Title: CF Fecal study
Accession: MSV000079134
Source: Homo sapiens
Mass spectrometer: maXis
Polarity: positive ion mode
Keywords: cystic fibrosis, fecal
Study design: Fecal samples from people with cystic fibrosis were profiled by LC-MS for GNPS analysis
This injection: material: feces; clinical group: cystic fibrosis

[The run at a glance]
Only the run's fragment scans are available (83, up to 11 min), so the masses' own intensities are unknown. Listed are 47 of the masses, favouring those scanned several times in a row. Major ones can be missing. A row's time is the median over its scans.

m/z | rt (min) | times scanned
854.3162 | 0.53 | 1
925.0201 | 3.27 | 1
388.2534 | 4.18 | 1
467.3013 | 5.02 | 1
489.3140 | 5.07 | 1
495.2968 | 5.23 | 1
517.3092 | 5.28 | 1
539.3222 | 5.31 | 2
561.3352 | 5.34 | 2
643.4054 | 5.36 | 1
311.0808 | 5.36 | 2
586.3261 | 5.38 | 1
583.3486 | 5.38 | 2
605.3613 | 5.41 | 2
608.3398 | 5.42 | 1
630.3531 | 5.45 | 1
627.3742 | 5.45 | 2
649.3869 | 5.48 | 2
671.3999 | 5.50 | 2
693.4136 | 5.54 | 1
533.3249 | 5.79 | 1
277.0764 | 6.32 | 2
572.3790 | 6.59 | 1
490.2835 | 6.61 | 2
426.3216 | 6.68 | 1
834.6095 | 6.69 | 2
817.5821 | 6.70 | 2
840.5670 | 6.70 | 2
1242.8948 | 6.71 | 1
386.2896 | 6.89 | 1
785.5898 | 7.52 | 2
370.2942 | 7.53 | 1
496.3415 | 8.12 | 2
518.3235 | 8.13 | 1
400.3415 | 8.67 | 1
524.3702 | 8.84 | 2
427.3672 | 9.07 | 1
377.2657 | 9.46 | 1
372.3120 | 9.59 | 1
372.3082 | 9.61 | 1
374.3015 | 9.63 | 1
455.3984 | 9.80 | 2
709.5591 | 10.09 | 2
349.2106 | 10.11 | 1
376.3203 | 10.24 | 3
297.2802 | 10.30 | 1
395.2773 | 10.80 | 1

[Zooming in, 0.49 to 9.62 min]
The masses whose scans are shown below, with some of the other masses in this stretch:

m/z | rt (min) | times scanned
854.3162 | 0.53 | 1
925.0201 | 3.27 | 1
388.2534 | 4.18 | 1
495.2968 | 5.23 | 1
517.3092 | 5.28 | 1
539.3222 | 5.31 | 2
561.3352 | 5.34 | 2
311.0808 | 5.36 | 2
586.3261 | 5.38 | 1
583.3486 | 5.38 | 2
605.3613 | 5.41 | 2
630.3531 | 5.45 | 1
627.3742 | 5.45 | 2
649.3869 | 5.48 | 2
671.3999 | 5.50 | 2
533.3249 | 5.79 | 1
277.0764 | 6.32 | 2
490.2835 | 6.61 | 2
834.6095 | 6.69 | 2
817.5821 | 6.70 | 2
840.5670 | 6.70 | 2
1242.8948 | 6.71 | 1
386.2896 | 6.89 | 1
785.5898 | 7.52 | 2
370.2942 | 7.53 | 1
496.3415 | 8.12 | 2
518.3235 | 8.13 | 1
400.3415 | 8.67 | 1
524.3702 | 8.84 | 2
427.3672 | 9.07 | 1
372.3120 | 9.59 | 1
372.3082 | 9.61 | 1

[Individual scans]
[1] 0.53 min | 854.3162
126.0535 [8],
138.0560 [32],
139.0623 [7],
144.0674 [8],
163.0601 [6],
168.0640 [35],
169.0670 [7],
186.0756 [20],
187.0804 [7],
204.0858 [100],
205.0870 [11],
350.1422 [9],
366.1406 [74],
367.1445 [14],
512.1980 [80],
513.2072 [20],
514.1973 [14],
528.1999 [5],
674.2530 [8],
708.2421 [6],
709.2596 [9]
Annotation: C32H56NO25+; most likely C32H55NO25 as [M+H]+. No structure assigned. (p = 0.92). Class: Organooxygen compounds.
Peaks: 163.0601: C6H11O5+ | 186.0756: C8H12NO4+ | 204.0858: C8H14NO5+ | 350.1422: C14H24NO9+ | 366.1406: C14H24NO10+ | 512.1980: C20H34NO14+ | 513.2072: C20H35NO14+• | 514.1973: C16H36NO17+ | 674.2530: C26H44NO19+ | 708.2421: C22H46NO24+ | 709.2596: C23H49O24+
Ranked candidates for C32H55NO25 [M+H]+: CC(=O)NC1C(OC2C(O)C(CO)OC(OC3C(CO)OC(O)C(O)C3O)C2O)OC(CO)C(OC2OC(C)C(O)C(O)C2O)C1OC1OC(CO)C(O)C(O)C1O, p=0.05 | Glycan LNFP III, CC(=O)NC1C(OC2C(O)C(CO)OC(OC3C(CO)OC(O)C(O)C3O)C2O)OC(CO)C(OC2OC(CO)C(O)C(O)C2O)C1OC1OC(C)C(O)C(O)C1O, p=0.05 | CC(=O)NC1C(OC2C(CO)OC(OC3C(CO)OC(O)C(O)C3O)C(O)C2O)OC(CO)C(OC2OC(CO)C(O)C(O)C2O)C1OC1OC(C)C(O)C(O)C1O, p=0.04 | Lacto-N-fucopentaose-2, CC(=O)NC1C(OC2C(O)C(CO)OC(OC(C(O)CO)C(O)C(O)C=O)C2O)OC(CO)C(OC2OC(C)C(O)C(O)C2O)C1OC1OC(CO)C(O)C(O)C1O, p=0.04 | something else, p=0.82

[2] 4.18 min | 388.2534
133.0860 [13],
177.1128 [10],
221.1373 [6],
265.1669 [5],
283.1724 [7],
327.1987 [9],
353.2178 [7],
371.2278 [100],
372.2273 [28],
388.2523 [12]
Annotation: Likely Octaethylene glycol, OCCOCCOCCOCCOCCOCCOCCOCCO (C16H34O9, [M+NH4]+). (p = 0.89). Class: Organooxygen compounds.
Peaks: 133.0860: C6H13O3+ (piece *CCOCCOCCO) | 177.1128: C8H17O4+ (piece *CCOCCOCCOCCO) | 353.2178: C16H33O8+ (loss of H2O + NH3) | 371.2278: C16H35O9+ (loss of NH3) | 388.2523: precursor
Ranked candidates for C16H34O9 [M+NH4]+: Octaethylene glycol, OCCOCCOCCOCCOCCOCCOCCOCCO, p=0.89 | something else, p=0.11

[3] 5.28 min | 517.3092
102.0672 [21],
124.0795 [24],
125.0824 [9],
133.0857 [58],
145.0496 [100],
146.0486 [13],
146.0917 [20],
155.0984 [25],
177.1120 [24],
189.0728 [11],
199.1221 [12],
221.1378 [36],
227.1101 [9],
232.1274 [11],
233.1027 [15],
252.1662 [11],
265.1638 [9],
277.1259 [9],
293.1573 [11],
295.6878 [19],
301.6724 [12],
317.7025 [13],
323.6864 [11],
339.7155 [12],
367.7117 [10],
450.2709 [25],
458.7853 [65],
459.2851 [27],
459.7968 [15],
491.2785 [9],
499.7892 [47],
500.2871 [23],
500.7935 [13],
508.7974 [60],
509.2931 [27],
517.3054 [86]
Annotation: By mass alone: 146.0917 C5H12N3O2+.

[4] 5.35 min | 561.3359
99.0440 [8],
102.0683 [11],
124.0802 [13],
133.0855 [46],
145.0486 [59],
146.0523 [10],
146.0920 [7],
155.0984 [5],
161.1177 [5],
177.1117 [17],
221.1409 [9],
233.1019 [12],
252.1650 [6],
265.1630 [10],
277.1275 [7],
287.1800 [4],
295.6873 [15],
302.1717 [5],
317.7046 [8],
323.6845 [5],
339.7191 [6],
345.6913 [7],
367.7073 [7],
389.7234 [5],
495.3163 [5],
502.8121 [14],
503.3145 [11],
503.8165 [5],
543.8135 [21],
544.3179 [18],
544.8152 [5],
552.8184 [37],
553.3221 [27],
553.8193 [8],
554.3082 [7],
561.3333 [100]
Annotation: By mass alone: 161.1177 C8H17O3+, 146.0920 C5H12N3O2+.

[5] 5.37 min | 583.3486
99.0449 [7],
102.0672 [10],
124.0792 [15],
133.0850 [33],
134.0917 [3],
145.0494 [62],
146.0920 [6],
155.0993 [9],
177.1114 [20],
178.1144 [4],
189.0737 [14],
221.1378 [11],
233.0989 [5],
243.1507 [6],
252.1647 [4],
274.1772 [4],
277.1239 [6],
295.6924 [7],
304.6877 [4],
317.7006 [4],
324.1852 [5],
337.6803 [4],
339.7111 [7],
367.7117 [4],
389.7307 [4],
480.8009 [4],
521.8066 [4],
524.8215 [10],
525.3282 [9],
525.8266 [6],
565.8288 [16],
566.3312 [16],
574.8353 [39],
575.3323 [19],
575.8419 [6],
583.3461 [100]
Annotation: By mass alone: 146.0920 C5H12N3O2+, 99.0449 C5H7O2+.

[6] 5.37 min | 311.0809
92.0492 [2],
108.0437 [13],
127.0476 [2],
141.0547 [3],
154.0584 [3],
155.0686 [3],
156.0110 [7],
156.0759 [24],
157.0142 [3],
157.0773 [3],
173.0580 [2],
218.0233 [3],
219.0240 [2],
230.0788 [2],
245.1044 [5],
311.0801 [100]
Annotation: Likely Sulfadimethoxine, COc1cc(NS(=O)(=O)c2ccc(N)cc2)nc(OC)n1 (C12H14N4O4S, [M+H]+). (p = 0.78). Class: Benzene and substituted derivatives.
Peaks: 92.0492: C6H6N+ (piece *c1ccc(N)cc1) | 108.0437: C6H6NO+ | 141.0547: C7H9O3+ | 155.0686: C6H9N3O2+• | 156.0110: C6H6NO2S+ (piece *S(=O)(=O)c1ccc(N)cc1) | 156.0759: C6H10N3O2+ (piece *Nc1cc(OC)nc(OC)n1) | 218.0233: C6H8N3O4S+ (piece *S(=O)(=O)Nc1cc(OC)nc(OC)n1) | 245.1044: C12H13N4O2+ (loss of H2O2S) | 311.0801: precursor
Ranked candidates for C12H14N4O4S [M+H]+: Sulfadimethoxine, COc1cc(NS(=O)(=O)c2ccc(N)cc2)nc(OC)n1, p=0.78 | sulphamoprine, COc1cc(OC)nc(NS(=O)(=O)c2ccc(N)cc2)n1, p=0.09 | Sulfadoxine, COc1ncnc(NS(=O)(=O)c2ccc(N)cc2)c1OC, p=0.05 | something else, p=0.08

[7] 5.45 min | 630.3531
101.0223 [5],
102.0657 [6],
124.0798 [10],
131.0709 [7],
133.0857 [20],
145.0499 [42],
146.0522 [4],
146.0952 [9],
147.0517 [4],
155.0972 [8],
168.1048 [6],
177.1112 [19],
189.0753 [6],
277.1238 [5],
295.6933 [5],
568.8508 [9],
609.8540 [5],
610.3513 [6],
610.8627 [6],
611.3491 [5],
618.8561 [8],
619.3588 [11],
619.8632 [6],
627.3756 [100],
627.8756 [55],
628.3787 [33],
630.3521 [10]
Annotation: By mass alone: 131.0709 C6H11O3+, 102.0657 C3H8N3O+.

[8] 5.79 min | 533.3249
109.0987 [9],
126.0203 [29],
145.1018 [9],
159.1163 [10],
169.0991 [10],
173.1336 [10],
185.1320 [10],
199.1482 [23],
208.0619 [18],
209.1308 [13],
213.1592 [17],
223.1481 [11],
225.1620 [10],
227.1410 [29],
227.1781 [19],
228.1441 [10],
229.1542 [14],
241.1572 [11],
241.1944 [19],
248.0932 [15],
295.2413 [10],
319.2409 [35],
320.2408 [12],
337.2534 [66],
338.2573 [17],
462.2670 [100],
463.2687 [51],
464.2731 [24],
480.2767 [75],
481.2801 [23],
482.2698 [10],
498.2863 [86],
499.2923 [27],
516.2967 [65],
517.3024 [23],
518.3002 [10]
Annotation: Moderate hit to Taurocholic acid, C12CC(O)C3(C)C(C(C)CCC(=O)NCCS(=O)(=O)O)CCC3C1C(O)CC1CC(O)CCC12C; C26H45NO7S as [M+NH4]+. The formula is firmer than the structure. (Lipids and lipid-like molecules / Steroids and steroid derivatives).
Peaks: 145.1018: C11H13+ | 159.1163: C12H15+ | 185.1320: C14H17+ | 199.1482: C15H19+ | 208.0619: C13H8N2O+• | 209.1308: C8H21N2O2S+ | 213.1592: C11H21N2O2+ | 227.1781: C17H23+ | 229.1542: C11H21N2O3+ | 241.1572: C17H21O+ | 241.1944: C18H25+ | 248.0932: C10H18NO4S+ | 462.2670: C26H40NO4S+ | 480.2767: C26H42NO5S+ (loss of 2 H2O + NH3) | 498.2863: C26H44NO6S+ (loss of H2O + NH3) | 516.2967: C26H46NO7S+ (loss of NH3)

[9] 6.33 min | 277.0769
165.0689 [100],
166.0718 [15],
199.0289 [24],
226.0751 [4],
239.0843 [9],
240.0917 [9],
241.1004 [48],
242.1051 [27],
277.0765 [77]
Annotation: Formula candidates: C11H18ClN2O2S+, score 0.16; C19H14Cl+, score 0.10. Neutral losses: HCl to 241.1004, C6H6 to 199.0289.

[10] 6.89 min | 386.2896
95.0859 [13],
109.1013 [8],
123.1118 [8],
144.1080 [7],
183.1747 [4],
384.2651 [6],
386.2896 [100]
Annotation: Ion formula C21H40NO5+; adduct and structure open. (p = 0.97).
Peaks: 95.0859: C7H11+ | 109.1013: C8H13+ | 183.1747: C12H23O+ | 386.2896: precursor
Ranked candidates for C21H36O5 [M+NH4]+: COC(=O)C(C)C1CCC(C)(CCC2=C(C)C(OC)CCC2(C)C)OO1, p=0.11 | something else, p=0.89

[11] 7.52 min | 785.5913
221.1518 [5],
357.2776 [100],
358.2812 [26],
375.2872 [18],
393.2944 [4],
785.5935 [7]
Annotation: [2M+H]+, C24H40O4, CC12CCC(O)CC1CCC1C2CC(O)C2(C)C(C(C)CCC(=O)O)CCC12, Deoxycholic acid [level 2] The isomer CC(CCC(=O)O)C1CCC2C3CCC4CC(O)CC(O)C4(C)C3CCC12C fits about as well. Compound class: Lipids and lipid-like molecules / Steroids and steroid derivatives.
Peaks: 357.2776: C24H37O2+ | 375.2872: C24H39O3+ | 785.5935: precursor

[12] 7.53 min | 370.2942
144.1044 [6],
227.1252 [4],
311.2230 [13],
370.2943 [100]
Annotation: Ion formula C21H40NO4+; adduct and structure open. (p = 0.91).
Peaks: 311.2230: C18H31O4+ (loss of C3H9N) | 370.2943: precursor

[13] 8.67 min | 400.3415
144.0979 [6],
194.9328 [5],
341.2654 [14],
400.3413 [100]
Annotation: Ion formula C23H46NO4+; adduct and structure open.

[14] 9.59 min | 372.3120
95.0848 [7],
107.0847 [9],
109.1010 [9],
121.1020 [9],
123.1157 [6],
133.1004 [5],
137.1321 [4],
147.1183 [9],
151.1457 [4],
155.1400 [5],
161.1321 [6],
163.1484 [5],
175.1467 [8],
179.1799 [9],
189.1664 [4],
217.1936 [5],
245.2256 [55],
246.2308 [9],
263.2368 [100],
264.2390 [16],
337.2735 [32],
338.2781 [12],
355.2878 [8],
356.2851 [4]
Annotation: C21H42NO4+; most likely C21H38O4 as [M+NH4]+. No structure assigned. (p = 0.95).
Peaks: 95.0848: C7H11+ | 107.0847: C8H11+ | 109.1010: C8H13+ | 121.1020: C9H13+ | 123.1157: C9H15+ | 133.1004: C10H13+ | 137.1321: C10H17+ | 161.1321: C12H17+ | 163.1484: C12H19+ | 179.1799: C13H23+ | 245.2256: C18H29+ | 263.2368: C18H31O+ | 337.2735: C21H37O3+ (loss of H2O + NH3)

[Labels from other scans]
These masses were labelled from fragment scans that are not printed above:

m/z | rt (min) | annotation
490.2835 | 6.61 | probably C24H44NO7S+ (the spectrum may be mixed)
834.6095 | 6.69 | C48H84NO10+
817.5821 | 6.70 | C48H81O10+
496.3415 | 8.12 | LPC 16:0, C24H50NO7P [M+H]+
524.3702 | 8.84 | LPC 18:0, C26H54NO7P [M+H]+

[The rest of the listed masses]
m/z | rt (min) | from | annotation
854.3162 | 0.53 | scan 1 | probably C32H55NO25 [M+H]+
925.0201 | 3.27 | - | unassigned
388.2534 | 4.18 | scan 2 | likely Octaethylene glycol, C16H34O9 [M+NH4]+, usually a lab contaminant
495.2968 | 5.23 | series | likely a PEG-type polymer or detergent, one of a series with steps of C2H4O
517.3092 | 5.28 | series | likely a PEG-type polymer or detergent, one of a series with steps of C2H4O
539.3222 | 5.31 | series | likely a PEG-type polymer or detergent, one of a series with steps of C2H4O
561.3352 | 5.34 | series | likely a PEG-type polymer or detergent, one of a series with steps of C2H4O
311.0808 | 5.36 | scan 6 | likely Sulfadimethoxine, C12H14N4O4S [M+H]+, often an added standard
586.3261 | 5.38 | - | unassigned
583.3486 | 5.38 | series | likely a PEG-type polymer or detergent, one of a series with steps of C2H4O
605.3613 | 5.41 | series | likely a PEG-type polymer or detergent, one of a series with steps of C2H4O
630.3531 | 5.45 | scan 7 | unassigned
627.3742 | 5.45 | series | likely a PEG-type polymer or detergent, one of a series with steps of C2H4O
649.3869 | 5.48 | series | likely a PEG-type polymer or detergent, one of a series with steps of C2H4O
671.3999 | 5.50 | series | likely a PEG-type polymer or detergent, one of a series with steps of C2H4O
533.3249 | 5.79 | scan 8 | tentatively Taurocholic acid or an isomer, C26H45NO7S [M+NH4]+
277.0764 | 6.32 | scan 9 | unassigned
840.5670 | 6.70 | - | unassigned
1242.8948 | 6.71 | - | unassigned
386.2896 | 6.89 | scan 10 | C21H40NO5+
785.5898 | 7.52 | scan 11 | putatively Deoxycholic acid or an isomer, C24H40O4 [2M+H]+
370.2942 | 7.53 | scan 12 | C21H40NO4+
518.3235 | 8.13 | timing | probably [M+Na]+ of the molecule that gives 496.3415 (LPC 16:0)
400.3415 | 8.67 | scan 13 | probably C23H46NO4+
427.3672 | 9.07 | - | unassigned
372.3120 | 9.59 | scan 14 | probably C21H38O4 [M+NH4]+
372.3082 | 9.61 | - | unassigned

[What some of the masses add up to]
- At 8.12 min, 2 masses probably come from one molecule, LPC 16:0 (C24H50NO7P): 496.3415 [M+H]+ and 518.3235 [M+Na]+.